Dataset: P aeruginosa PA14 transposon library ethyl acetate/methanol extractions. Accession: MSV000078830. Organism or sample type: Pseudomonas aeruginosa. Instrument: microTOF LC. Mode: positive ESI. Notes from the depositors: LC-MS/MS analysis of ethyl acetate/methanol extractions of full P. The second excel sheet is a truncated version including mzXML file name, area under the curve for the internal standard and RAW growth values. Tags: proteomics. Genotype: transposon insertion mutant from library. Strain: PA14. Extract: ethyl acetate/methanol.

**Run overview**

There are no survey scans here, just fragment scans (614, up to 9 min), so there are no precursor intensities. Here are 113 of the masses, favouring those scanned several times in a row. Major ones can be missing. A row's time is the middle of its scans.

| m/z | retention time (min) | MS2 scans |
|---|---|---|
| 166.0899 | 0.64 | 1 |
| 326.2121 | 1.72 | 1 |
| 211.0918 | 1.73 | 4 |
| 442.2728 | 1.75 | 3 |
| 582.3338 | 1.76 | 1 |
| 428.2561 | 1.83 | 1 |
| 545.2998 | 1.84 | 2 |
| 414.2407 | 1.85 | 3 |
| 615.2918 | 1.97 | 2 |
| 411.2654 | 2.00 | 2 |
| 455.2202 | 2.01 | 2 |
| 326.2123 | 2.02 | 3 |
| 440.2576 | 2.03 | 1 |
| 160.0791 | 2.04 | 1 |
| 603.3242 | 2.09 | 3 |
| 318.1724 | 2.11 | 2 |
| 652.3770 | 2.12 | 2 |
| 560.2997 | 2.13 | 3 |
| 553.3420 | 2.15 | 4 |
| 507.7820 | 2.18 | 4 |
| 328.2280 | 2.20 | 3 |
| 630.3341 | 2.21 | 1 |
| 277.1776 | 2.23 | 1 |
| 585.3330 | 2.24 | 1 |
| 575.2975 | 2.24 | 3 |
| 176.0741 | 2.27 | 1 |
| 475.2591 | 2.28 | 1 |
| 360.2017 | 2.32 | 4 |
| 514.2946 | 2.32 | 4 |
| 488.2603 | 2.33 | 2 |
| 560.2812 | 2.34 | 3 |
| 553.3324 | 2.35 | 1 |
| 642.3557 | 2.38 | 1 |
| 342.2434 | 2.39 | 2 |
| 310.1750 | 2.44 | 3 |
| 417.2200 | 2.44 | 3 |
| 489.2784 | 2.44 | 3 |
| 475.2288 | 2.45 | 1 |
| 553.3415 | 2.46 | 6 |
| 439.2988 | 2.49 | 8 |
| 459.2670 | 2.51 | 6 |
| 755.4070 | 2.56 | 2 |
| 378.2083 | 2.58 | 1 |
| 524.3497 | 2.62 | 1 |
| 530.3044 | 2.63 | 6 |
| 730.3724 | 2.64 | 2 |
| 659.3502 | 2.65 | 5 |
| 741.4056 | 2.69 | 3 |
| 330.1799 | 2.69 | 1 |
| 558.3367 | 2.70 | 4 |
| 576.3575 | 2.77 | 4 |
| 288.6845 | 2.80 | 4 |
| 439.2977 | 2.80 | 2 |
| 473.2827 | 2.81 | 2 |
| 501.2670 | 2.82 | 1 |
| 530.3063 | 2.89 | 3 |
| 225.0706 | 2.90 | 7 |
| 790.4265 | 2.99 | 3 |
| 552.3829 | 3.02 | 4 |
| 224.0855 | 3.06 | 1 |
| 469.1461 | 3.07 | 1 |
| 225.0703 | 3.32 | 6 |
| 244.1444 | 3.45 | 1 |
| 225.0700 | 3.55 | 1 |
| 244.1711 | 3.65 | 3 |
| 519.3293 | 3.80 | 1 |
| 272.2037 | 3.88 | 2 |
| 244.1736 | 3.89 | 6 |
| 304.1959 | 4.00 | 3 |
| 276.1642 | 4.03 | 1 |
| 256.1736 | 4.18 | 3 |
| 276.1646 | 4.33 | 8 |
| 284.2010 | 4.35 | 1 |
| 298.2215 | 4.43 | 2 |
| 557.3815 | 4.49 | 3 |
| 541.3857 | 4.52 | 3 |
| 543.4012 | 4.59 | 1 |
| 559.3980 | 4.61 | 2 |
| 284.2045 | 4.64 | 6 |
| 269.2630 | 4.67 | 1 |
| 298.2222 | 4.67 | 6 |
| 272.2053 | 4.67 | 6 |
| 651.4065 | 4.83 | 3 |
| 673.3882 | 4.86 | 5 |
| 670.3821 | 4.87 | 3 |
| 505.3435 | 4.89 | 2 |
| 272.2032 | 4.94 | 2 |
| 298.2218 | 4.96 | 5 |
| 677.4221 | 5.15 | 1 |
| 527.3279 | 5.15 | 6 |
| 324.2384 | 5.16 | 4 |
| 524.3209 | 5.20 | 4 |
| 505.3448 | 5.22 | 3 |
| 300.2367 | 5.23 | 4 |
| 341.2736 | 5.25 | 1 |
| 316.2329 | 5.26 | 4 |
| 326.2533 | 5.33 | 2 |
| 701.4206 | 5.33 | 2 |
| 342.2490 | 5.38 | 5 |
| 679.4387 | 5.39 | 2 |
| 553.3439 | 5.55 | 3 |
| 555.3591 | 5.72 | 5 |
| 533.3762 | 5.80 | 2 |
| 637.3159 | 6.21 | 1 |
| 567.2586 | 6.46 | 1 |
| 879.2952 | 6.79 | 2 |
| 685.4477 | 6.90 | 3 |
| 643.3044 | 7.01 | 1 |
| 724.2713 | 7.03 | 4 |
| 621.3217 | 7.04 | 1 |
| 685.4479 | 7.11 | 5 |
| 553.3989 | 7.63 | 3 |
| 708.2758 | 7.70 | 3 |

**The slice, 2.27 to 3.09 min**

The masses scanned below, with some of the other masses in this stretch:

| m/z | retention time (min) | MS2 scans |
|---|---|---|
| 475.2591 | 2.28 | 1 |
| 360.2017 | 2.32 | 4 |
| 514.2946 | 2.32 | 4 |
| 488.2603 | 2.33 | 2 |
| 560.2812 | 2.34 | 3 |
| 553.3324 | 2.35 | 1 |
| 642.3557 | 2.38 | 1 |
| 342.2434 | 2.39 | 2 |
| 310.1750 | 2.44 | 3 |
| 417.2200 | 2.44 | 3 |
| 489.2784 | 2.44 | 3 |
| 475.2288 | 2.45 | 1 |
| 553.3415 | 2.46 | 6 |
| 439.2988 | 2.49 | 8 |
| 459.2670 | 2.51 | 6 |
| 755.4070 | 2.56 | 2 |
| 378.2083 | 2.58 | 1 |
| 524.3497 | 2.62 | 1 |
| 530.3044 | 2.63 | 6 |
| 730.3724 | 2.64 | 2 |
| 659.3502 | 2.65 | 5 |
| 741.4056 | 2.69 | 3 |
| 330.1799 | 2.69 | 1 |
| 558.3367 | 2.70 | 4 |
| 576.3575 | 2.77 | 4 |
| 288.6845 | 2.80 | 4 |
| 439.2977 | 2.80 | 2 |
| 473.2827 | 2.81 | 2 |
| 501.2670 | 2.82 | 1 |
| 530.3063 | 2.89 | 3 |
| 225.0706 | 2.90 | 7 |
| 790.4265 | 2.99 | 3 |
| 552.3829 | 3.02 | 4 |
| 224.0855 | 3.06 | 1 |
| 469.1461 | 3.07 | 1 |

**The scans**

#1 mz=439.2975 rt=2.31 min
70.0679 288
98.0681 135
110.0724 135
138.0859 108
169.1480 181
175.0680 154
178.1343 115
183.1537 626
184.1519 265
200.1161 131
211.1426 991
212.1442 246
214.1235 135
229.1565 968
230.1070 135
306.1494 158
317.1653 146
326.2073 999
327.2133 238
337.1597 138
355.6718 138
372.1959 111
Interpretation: Ion C22H39N4O5+, likely [M+H]+ of C22H38N4O5; structure open. This scan alone may not settle the call.
Peak assignments: 326.2073 C16H28N3O4+; 214.1235 C14H16NO+; 211.1426 C11H19N2O2+; 178.1343 C10H16N3+; 138.0859 C3H12N3O3+
Ranked candidates for C22H38N4O5 [M+H]+: 5% CCC(C)C(N)C(=O)N1CCCC1C(=O)NC(CC(C)C)C(=O)N1CCCC1C(=O)O (in silico); 4% CC(C)CC(N)C(=O)N1CCCC1C(=O)NC(CC(C)C)C(=O)N1CCCC1C(=O)O (in silico); 3% CCC(C)C(NC(=O)C1CCCN1C(=O)C(N)CC(C)C)C(=O)N1CCCC1C(=O)O (in silico); 88% not listed

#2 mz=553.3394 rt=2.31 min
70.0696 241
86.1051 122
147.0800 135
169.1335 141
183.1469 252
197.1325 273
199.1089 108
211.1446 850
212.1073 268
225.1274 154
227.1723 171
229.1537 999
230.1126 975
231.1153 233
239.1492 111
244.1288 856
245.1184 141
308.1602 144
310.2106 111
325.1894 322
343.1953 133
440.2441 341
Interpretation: Ion C26H45N6O7+, likely [M+H]+ of C26H44N6O7; structure open. This scan alone may not settle the call.
Peak assignments: 325.1894 C15H25N4O4+; 308.1602 C15H22N3O4+; 244.1288 C10H18N3O4+; 230.1126 C9H16N3O4+; 229.1537 C11H21N2O3+; 225.1274 C16H17O+; 212.1073 C14H14NO+; 211.1446 C11H19N2O2+; 199.1089 C9H15N2O3+; 197.1325 C15H17+; 169.1335 C9H17N2O+; 147.0800 C10H11O+
Ranked candidates for C26H44N6O7 [M+H]+: 27% CC(C)CC(N)C(=O)N1CCCC1C(=O)NC(C(=O)N1CCCC1C(=O)NC(CCC(N)=O)C(=O)O)C(C)C; 6% CCC(C)C(N)C(=O)N1CCCC1C(=O)NC(C(=O)N1CCCC1C(=O)NC(CCC(N)=O)C(=O)O)C(C)C (in silico); 67% not listed

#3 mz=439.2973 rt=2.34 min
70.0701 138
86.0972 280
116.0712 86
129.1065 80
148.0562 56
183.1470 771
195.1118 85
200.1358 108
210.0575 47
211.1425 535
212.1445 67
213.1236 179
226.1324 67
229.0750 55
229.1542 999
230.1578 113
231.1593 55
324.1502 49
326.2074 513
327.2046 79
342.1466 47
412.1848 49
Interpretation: Ion C22H39N4O5+, likely [M+H]+ of C22H38N4O5; structure open. This scan alone may not settle the call.
Peak assignments: 326.2074 C16H28N3O4+; 229.1542 C11H21N2O3+; 229.0750 C16H9N2+; 226.1324 C14H16N3+; 213.1236 C10H17N2O3+; 195.1118 C10H15N2O2+; 183.1470 C10H19N2O+; 116.0712 C5H10NO2+; 86.0972 C5H12N+
Ranked candidates for C22H38N4O5 [M+H]+: 6% CCC(C)C(N)C(=O)N1CCCC1C(=O)NC(CC(C)C)C(=O)N1CCCC1C(=O)O (in silico); 5% CC(C)CC(N)C(=O)N1CCCC1C(=O)NC(CC(C)C)C(=O)N1CCCC1C(=O)O (in silico); 3% CCC(C)C(NC(=O)C1CCCN1C(=O)C(N)CC(C)C)C(=O)N1CCCC1C(=O)O (in silico); 86% not listed

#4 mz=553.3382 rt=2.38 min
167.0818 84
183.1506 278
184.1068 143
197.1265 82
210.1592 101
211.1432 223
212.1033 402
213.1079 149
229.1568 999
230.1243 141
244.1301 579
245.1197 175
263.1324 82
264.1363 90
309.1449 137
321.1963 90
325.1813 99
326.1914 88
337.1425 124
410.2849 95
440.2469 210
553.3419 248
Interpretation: Ion C26H45N6O7+, likely [M+H]+ of C26H44N6O7; structure open. This scan alone may not settle the call.
Peak assignments: 440.2469 C20H34N5O6+; 337.1425 C16H21N2O6+; 326.1914 C12H28N3O7+; 325.1813 C10H25N6O6+; 309.1449 C15H21N2O5+; 263.1324 C9H19N4O5+; 244.1301 C10H18N3O4+; 230.1243 C8H16N5O3+; 212.1033 C9H14N3O3+; 211.1432 C11H19N2O2+; 210.1592 C11H20N3O+; 183.1506 C10H19N2O+; 167.0818 C8H11N2O2+
Ranked candidates for C26H44N6O7 [M+H]+: 39% CC(C)CC(N)C(=O)N1CCCC1C(=O)NC(C(=O)N1CCCC1C(=O)NC(CCC(N)=O)C(=O)O)C(C)C; 5% CCC(C)C(N)C(=O)N1CCCC1C(=O)NC(C(=O)N1CCCC1C(=O)NC(CCC(N)=O)C(=O)O)C(C)C (in silico); 56% not listed

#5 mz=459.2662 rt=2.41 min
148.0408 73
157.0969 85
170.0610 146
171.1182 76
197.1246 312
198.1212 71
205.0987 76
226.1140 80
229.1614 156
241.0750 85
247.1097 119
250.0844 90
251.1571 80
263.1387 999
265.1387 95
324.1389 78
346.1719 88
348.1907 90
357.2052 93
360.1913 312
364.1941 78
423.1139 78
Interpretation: Ion C24H35N4O5+, likely [M+H]+ of C24H34N4O5; structure open. This scan alone may not settle the call.
Peak assignments: 364.1941 C23H26NO3+; 360.1913 C19H26N3O4+ loss of C5H9NO; 348.1907 C18H26N3O4+; 263.1387 C14H19N2O3+; 241.0750 C17H9N2+; 229.1614 C16H21O+; 197.1246 C5H17N4O4+; 171.1182 C13H15+; 170.0610 C11H8NO+; 157.0969 C7H13N2O2+; 148.0408 C8H6NO2+
Ranked candidates for C24H34N4O5 [M+H]+: 7% CC(C)C(N)C(=O)N1CCCC1C(=O)N1CCCC1C(=O)NC(Cc1ccccc1)C(=O)O (in silico); 4% CC(C)C(NC(=O)C1CCCN1)C(=O)N1CCCC1C(=O)NC(Cc1ccccc1)C(=O)O (in silico); 3% CC(C)C(N)C(=O)N1CCCC1C(=O)NC(Cc1ccccc1)C(=O)N1CCCC1C(=O)O (in silico); 86% not listed

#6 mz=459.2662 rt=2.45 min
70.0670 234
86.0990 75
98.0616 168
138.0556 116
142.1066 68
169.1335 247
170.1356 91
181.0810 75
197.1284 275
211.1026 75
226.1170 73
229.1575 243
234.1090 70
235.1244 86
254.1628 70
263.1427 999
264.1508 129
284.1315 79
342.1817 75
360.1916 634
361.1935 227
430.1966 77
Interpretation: Best ion formula, uncertain: C24H35N4O5+. This scan alone may not settle the call.
Peak assignments: 360.1916 C19H26N3O4+ loss of C5H9NO; 342.1817 C19H24N3O3+; 264.1508 C17H18N3+; 263.1427 C19H19O+; 235.1244 C16H15N2+; 234.1090 C8H16N3O5+; 229.1575 C16H21O+; 226.1170 C10H16N3O3+; 211.1026 C5H15N4O5+; 197.1284 C10H17N2O2+; 181.0810 C5H13N2O5+; 169.1335 C9H17N2O+; 138.0556 C7H8NO2+; 98.0616 C5H8NO+; 70.0670 C4H8N+
Ranked candidates for C24H34N4O5 [M+H]+: 8% CC(C)C(N)C(=O)N1CCCC1C(=O)N1CCCC1C(=O)NC(Cc1ccccc1)C(=O)O (in silico); 3% CC(C)C(NC(=O)C1CCCN1)C(=O)N1CCCC1C(=O)NC(Cc1ccccc1)C(=O)O (in silico); 89% not listed

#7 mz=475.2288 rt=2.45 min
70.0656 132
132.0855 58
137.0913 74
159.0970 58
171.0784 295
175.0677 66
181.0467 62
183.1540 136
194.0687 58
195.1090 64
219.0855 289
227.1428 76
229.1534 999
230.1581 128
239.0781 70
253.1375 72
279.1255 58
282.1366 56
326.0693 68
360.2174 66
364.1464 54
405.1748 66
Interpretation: Best ion formula, uncertain: C20H35N4O7S+. This scan alone may not settle the call.
Peak assignments: 360.2174 C18H34NO4S+; 229.1534 C11H21N2O3+; 227.1428 C16H19O+; 195.1090 C5H15N4O4+; 181.0467 C4H9N2O6+; 137.0913 C4H13N2O3+; 132.0855 C6H14NS+; 70.0656 C4H8N+

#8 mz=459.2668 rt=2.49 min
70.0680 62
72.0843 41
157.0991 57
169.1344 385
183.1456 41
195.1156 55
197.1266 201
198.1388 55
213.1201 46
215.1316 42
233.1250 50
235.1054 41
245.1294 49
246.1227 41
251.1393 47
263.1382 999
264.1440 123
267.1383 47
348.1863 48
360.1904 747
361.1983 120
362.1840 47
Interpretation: Best ion formula, uncertain: C24H35N4O5+. This scan alone may not settle the call.
Peak assignments: 362.1840 C22H24N3O2+; 360.1904 C19H26N3O4+ loss of C5H9NO; 267.1383 C18H19O2+; 263.1382 C14H19N2O3+; 251.1393 C13H19N2O3+; 246.1227 C13H16N3O2+; 245.1294 C14H17N2O2+; 233.1250 C8H17N4O4+; 213.1201 C5H17N4O5+; 195.1156 C15H15+; 169.1344 C9H17N2O+
Ranked candidates for C24H34N4O5 [M+H]+: 8% CC(C)C(N)C(=O)N1CCCC1C(=O)N1CCCC1C(=O)NC(Cc1ccccc1)C(=O)O (in silico); 4% CC(C)C(NC(=O)C1CCCN1)C(=O)N1CCCC1C(=O)NC(Cc1ccccc1)C(=O)O (in silico); 88% not listed

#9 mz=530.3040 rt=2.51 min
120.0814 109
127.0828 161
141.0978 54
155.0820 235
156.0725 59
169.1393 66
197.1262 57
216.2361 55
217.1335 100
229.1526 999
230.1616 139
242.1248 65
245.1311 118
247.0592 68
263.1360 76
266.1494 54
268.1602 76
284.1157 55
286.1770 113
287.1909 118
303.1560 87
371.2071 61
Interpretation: Ion C27H40N5O6+, likely [M+H]+ of C27H39N5O6; structure open. This scan alone may not settle the call.
Peak assignments: 371.2071 C20H27N4O3+; 268.1602 C8H22N5O5+; 266.1494 C13H20N3O3+; 242.1248 C9H16N5O3+; 230.1616 C9H20N5O2+; 229.1526 C11H21N2O3+; 217.1335 C13H17N2O+; 155.0820 C7H11N2O2+; 120.0814 C8H10N+
Ranked candidates for C27H39N5O6 [M+H]+: 26% CCC(C)C(NC(=O)C1CCCN1C(=O)CNC(=O)C1CCCN1C(=O)C(N)Cc1ccccc1)C(=O)O; 6% CC(C)CC(NC(=O)C1CCCN1C(=O)CNC(=O)C1CCCN1C(=O)C(N)Cc1ccccc1)C(=O)O (in silico); 3% CCC(C)C(NC(=O)C1CCCN1C(=O)C(Cc1ccccc1)NC(=O)C1CCCN1C(=O)CN)C(=O)O; 65% not listed

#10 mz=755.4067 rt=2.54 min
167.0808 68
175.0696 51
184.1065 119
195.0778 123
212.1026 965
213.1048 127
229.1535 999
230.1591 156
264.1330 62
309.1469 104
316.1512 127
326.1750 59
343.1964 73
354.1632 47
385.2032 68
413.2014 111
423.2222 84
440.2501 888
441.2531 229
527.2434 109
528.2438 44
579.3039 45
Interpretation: Ion C33H55N8O12+, likely [M+H]+ of C33H54N8O12; structure open.
Peak assignments: 212.1026 C9H14N3O3+; 195.0778 C9H11N2O3+; 167.0808 C8H11N2O2+

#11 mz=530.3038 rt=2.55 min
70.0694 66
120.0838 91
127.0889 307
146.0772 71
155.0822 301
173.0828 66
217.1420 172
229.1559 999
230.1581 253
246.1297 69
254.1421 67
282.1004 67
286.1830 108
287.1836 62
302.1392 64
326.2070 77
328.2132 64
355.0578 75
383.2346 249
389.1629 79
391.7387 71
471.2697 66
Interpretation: [M+H]+ of C27H39N5O6; a weak lead is CCC(C)C(NC(=O)C1CCCN1C(=O)CNC(=O)C1CCCN1C(=O)C(N)Cc1ccccc1)C(=O)O or something close to it. Likely class: Polypeptides. This scan alone may not settle the call.
Peak assignments: 383.2346 C23H31N2O3+; 302.1392 C17H20NO4+; 286.1830 C18H24NO2+; 254.1421 C14H16N5+; 246.1297 C18H16N+; 155.0822 C7H11N2O2+
Ranked candidates for C27H39N5O6 [M+H]+: 33% CCC(C)C(NC(=O)C1CCCN1C(=O)CNC(=O)C1CCCN1C(=O)C(N)Cc1ccccc1)C(=O)O; 7% CC(C)CC(NC(=O)C1CCCN1C(=O)CNC(=O)C1CCCN1C(=O)C(N)Cc1ccccc1)C(=O)O (in silico); 3% CCC(C)C(NC(=O)C1CCCN1C(=O)C(Cc1ccccc1)NC(=O)C1CCCN1C(=O)CN)C(=O)O; 57% not listed

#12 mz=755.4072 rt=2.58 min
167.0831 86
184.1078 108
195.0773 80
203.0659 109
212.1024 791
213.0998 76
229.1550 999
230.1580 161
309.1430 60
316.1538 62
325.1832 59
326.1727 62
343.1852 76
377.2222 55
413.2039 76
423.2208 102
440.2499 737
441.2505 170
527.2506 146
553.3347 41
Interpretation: Ion C33H55N8O12+, likely [M+H]+ of C33H54N8O12; structure open.
Peak assignments: 229.1550 C11H21N2O3+; 212.1024 C9H14N3O3+; 195.0773 C9H11N2O3+; 184.1078 C8H14N3O2+; 167.0831 C8H11N2O2+

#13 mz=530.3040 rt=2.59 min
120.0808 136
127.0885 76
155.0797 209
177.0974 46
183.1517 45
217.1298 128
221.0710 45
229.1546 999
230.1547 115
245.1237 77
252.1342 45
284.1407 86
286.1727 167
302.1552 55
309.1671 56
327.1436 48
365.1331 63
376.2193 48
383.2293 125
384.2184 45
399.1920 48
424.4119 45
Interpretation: [M+H]+ of C27H39N5O6; a weak lead is CCC(C)C(NC(=O)C1CCCN1C(=O)CNC(=O)C1CCCN1C(=O)C(N)Cc1ccccc1)C(=O)O or something close to it. Likely class: Polypeptides.
Peak assignments: 399.1920 C22H27N2O5+; 327.1436 C17H19N4O3+; 252.1342 C12H18N3O3+; 245.1237 C9H17N4O4+; 230.1547 C15H20NO+; 229.1546 C11H21N2O3+; 221.0710 C14H9N2O+; 217.1298 C8H17N4O3+; 177.0974 C5H13N4O3+; 120.0808 C8H10N+
Ranked candidates for C27H39N5O6 [M+H]+: 36% CCC(C)C(NC(=O)C1CCCN1C(=O)CNC(=O)C1CCCN1C(=O)C(N)Cc1ccccc1)C(=O)O; 8% CC(C)CC(NC(=O)C1CCCN1C(=O)CNC(=O)C1CCCN1C(=O)C(N)Cc1ccccc1)C(=O)O (in silico); 4% CCC(C)C(NC(=O)C1CCCN1C(=O)C(Cc1ccccc1)NC(=O)C1CCCN1C(=O)CN)C(=O)O; 52% not listed

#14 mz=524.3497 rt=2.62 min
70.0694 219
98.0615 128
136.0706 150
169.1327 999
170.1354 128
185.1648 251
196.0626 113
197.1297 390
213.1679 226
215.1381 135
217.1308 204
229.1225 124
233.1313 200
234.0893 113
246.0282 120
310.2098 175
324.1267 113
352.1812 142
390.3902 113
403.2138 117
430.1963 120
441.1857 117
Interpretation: Ion C26H46N5O6+, likely [M+H]+ of C26H45N5O6; structure open. Likely class: Polypeptides. This scan alone may not settle the call.
Peak assignments: 324.1267 C13H18N5O5+; 233.1313 C18H17+; 229.1225 C15H17O2+; 215.1381 C10H19N2O3+; 197.1297 C10H17N2O2+; 185.1648 C10H21N2O+; 169.1327 C9H17N2O+; 136.0706 C3H10N3O3+; 98.0615 C5H8NO+
Ranked candidates for C26H45N5O6 [M+H]+: 48% CC(C)CC(NC(=O)C(N)C(C)C)C(=O)N1CCCC1C(=O)NC(C(=O)N1CCCC1C(=O)O)C(C)C; 3% CCC(C)C(NC(=O)C(N)C(C)C)C(=O)N1CCCC1C(=O)NC(C(=O)N1CCCC1C(=O)O)C(C)C (in silico); 49% not listed

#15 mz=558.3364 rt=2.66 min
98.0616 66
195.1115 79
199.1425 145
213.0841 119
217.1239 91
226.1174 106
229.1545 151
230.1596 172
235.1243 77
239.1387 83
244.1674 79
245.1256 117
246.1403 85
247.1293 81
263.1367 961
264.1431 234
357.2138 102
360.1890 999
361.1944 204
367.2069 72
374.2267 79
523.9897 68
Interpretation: Likely CC(C)C(N)C(=O)NC(C(=O)N1CCCC1C(=O)N1CCCC1C(=O)NC(Cc1ccccc1)C(=O)O)C(C)C or a close isomer (C29H43N5O6, [M+H]+). Likely class: Polypeptides. This scan alone may not settle the call.
Peak assignments: 374.2267 C17H32N3O6+; 247.1293 C10H19N2O5+; 239.1387 C12H19N2O3+; 235.1243 C16H15N2+; 230.1596 C9H20N5O2+; 229.1545 C11H21N2O3+; 226.1174 C10H16N3O3+; 217.1239 C14H17O2+; 213.0841 C4H13N4O6+; 98.0616 C5H8NO+

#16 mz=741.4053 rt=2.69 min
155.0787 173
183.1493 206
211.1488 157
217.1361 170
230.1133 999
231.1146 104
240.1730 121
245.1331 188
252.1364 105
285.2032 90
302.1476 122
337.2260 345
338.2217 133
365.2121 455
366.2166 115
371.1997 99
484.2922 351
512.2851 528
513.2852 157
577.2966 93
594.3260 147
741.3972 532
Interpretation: [M+H]+ of C36H52N8O9; a weak lead is CCC(C)C(NC(=O)C1CCCN1C(=O)CNC(=O)C1CCCN1C(=O)C(N)Cc1ccccc1)C(=O)N1CCCC1C(=O)NC(CC(N)=O)C(=O)O or something close to it.
Peak assignments: 741.3972 C36H53N8O9+ (precursor); 183.1493 C10H19N2O+

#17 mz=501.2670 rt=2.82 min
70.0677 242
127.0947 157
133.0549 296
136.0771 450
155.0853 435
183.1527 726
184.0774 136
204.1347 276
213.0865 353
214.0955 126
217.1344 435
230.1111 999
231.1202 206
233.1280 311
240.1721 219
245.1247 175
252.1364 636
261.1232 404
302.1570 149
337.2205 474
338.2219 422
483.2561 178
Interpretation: Best ion formula, uncertain: C21H37N6O8+. This spectrum alone may not be enough to confirm it.
Peak assignments: 483.2561 C21H35N6O7+ loss of H2O; 261.1232 C14H17N2O3+; 245.1247 C9H17N4O4+; 233.1280 C13H17N2O2+; 217.1344 C13H17N2O+; 204.1347 C8H18N3O3+; 184.0774 C12H10NO+; 155.0853 C12H11+; 136.0771 C8H10NO+

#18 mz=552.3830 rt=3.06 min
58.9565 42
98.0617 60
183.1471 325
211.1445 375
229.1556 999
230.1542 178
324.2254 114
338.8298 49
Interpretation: Ion C28H50N5O6+, likely [M+H]+ of C28H49N5O6; structure open. This scan alone may not settle the call.
Peak assignments: 230.1542 C15H20NO+; 229.1556 C11H21N2O3+; 211.1445 C11H19N2O2+; 98.0617 C5H8NO+
Ranked candidates for C28H49N5O6 [M+H]+: 11% CCC(C)C(N)C(=O)N1CCCC1C(=O)NC(C(=O)N1CCCC1C(=O)NC(C(=O)O)C(C)CC)C(C)CC (in silico); 4% CC(C)CC(N)C(=O)N1CCCC1C(=O)NC(CC(C)C)C(=O)N1CCCC1C(=O)NC(CC(C)C)C(=O)O; 85% not listed

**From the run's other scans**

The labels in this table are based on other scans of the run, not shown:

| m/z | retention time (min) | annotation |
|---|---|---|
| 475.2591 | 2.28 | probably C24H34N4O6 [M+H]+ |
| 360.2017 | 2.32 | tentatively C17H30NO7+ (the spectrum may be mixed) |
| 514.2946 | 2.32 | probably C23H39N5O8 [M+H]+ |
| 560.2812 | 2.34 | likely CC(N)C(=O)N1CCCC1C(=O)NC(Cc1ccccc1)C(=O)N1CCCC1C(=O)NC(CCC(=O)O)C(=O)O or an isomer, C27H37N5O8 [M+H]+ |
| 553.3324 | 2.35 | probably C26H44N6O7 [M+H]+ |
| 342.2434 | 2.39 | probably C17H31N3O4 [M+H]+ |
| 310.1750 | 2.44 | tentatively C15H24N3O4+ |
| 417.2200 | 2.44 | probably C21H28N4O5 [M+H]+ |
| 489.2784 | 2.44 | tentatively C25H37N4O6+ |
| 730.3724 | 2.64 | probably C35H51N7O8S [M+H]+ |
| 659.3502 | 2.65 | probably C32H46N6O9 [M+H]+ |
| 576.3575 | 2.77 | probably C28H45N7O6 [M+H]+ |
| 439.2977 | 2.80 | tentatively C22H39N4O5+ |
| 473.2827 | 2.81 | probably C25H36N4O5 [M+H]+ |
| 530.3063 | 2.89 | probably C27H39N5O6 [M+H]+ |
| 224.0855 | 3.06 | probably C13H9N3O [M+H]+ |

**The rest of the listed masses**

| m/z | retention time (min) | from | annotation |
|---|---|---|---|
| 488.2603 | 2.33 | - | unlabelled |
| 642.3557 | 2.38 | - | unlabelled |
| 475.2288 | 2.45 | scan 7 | tentatively C20H35N4O7S+ |
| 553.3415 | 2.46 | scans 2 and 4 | probably C26H44N6O7 [M+H]+ |
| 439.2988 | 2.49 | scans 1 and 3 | probably C22H38N4O5 [M+H]+ |
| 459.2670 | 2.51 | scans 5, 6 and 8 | probably C24H34N4O5 [M+H]+ |
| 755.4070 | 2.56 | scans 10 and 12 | probably C33H54N8O12 [M+H]+ |
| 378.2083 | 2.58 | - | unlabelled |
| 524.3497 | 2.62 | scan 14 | probably C26H45N5O6 [M+H]+ |
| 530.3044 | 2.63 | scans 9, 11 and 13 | tentatively CCC(C)C(NC(=O)C1CCCN1C(=O)CNC(=O)C1CCCN1C(=O)C(N)Cc1ccccc1)C(=O)O or an isomer, C27H39N5O6 [M+H]+ |
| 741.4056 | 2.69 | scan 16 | tentatively CCC(C)C(NC(=O)C1CCCN1C(=O)CNC(=O)C1CCCN1C(=O)C(N)Cc1ccccc1)C(=O)N1CCCC1C(=O)NC(CC(N)=O)C(=O)O or an isomer, C36H52N8O9 [M+H]+ |
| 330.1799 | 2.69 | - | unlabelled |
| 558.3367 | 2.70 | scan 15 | likely CC(C)C(N)C(=O)NC(C(=O)N1CCCC1C(=O)N1CCCC1C(=O)NC(Cc1ccccc1)C(=O)O)C(C)C or an isomer, C29H43N5O6 [M+H]+ |
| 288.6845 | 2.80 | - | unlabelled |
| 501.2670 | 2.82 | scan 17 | tentatively C21H37N6O8+ |
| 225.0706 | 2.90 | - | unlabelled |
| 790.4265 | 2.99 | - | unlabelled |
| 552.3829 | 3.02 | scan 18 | probably C28H49N5O6 [M+H]+ |
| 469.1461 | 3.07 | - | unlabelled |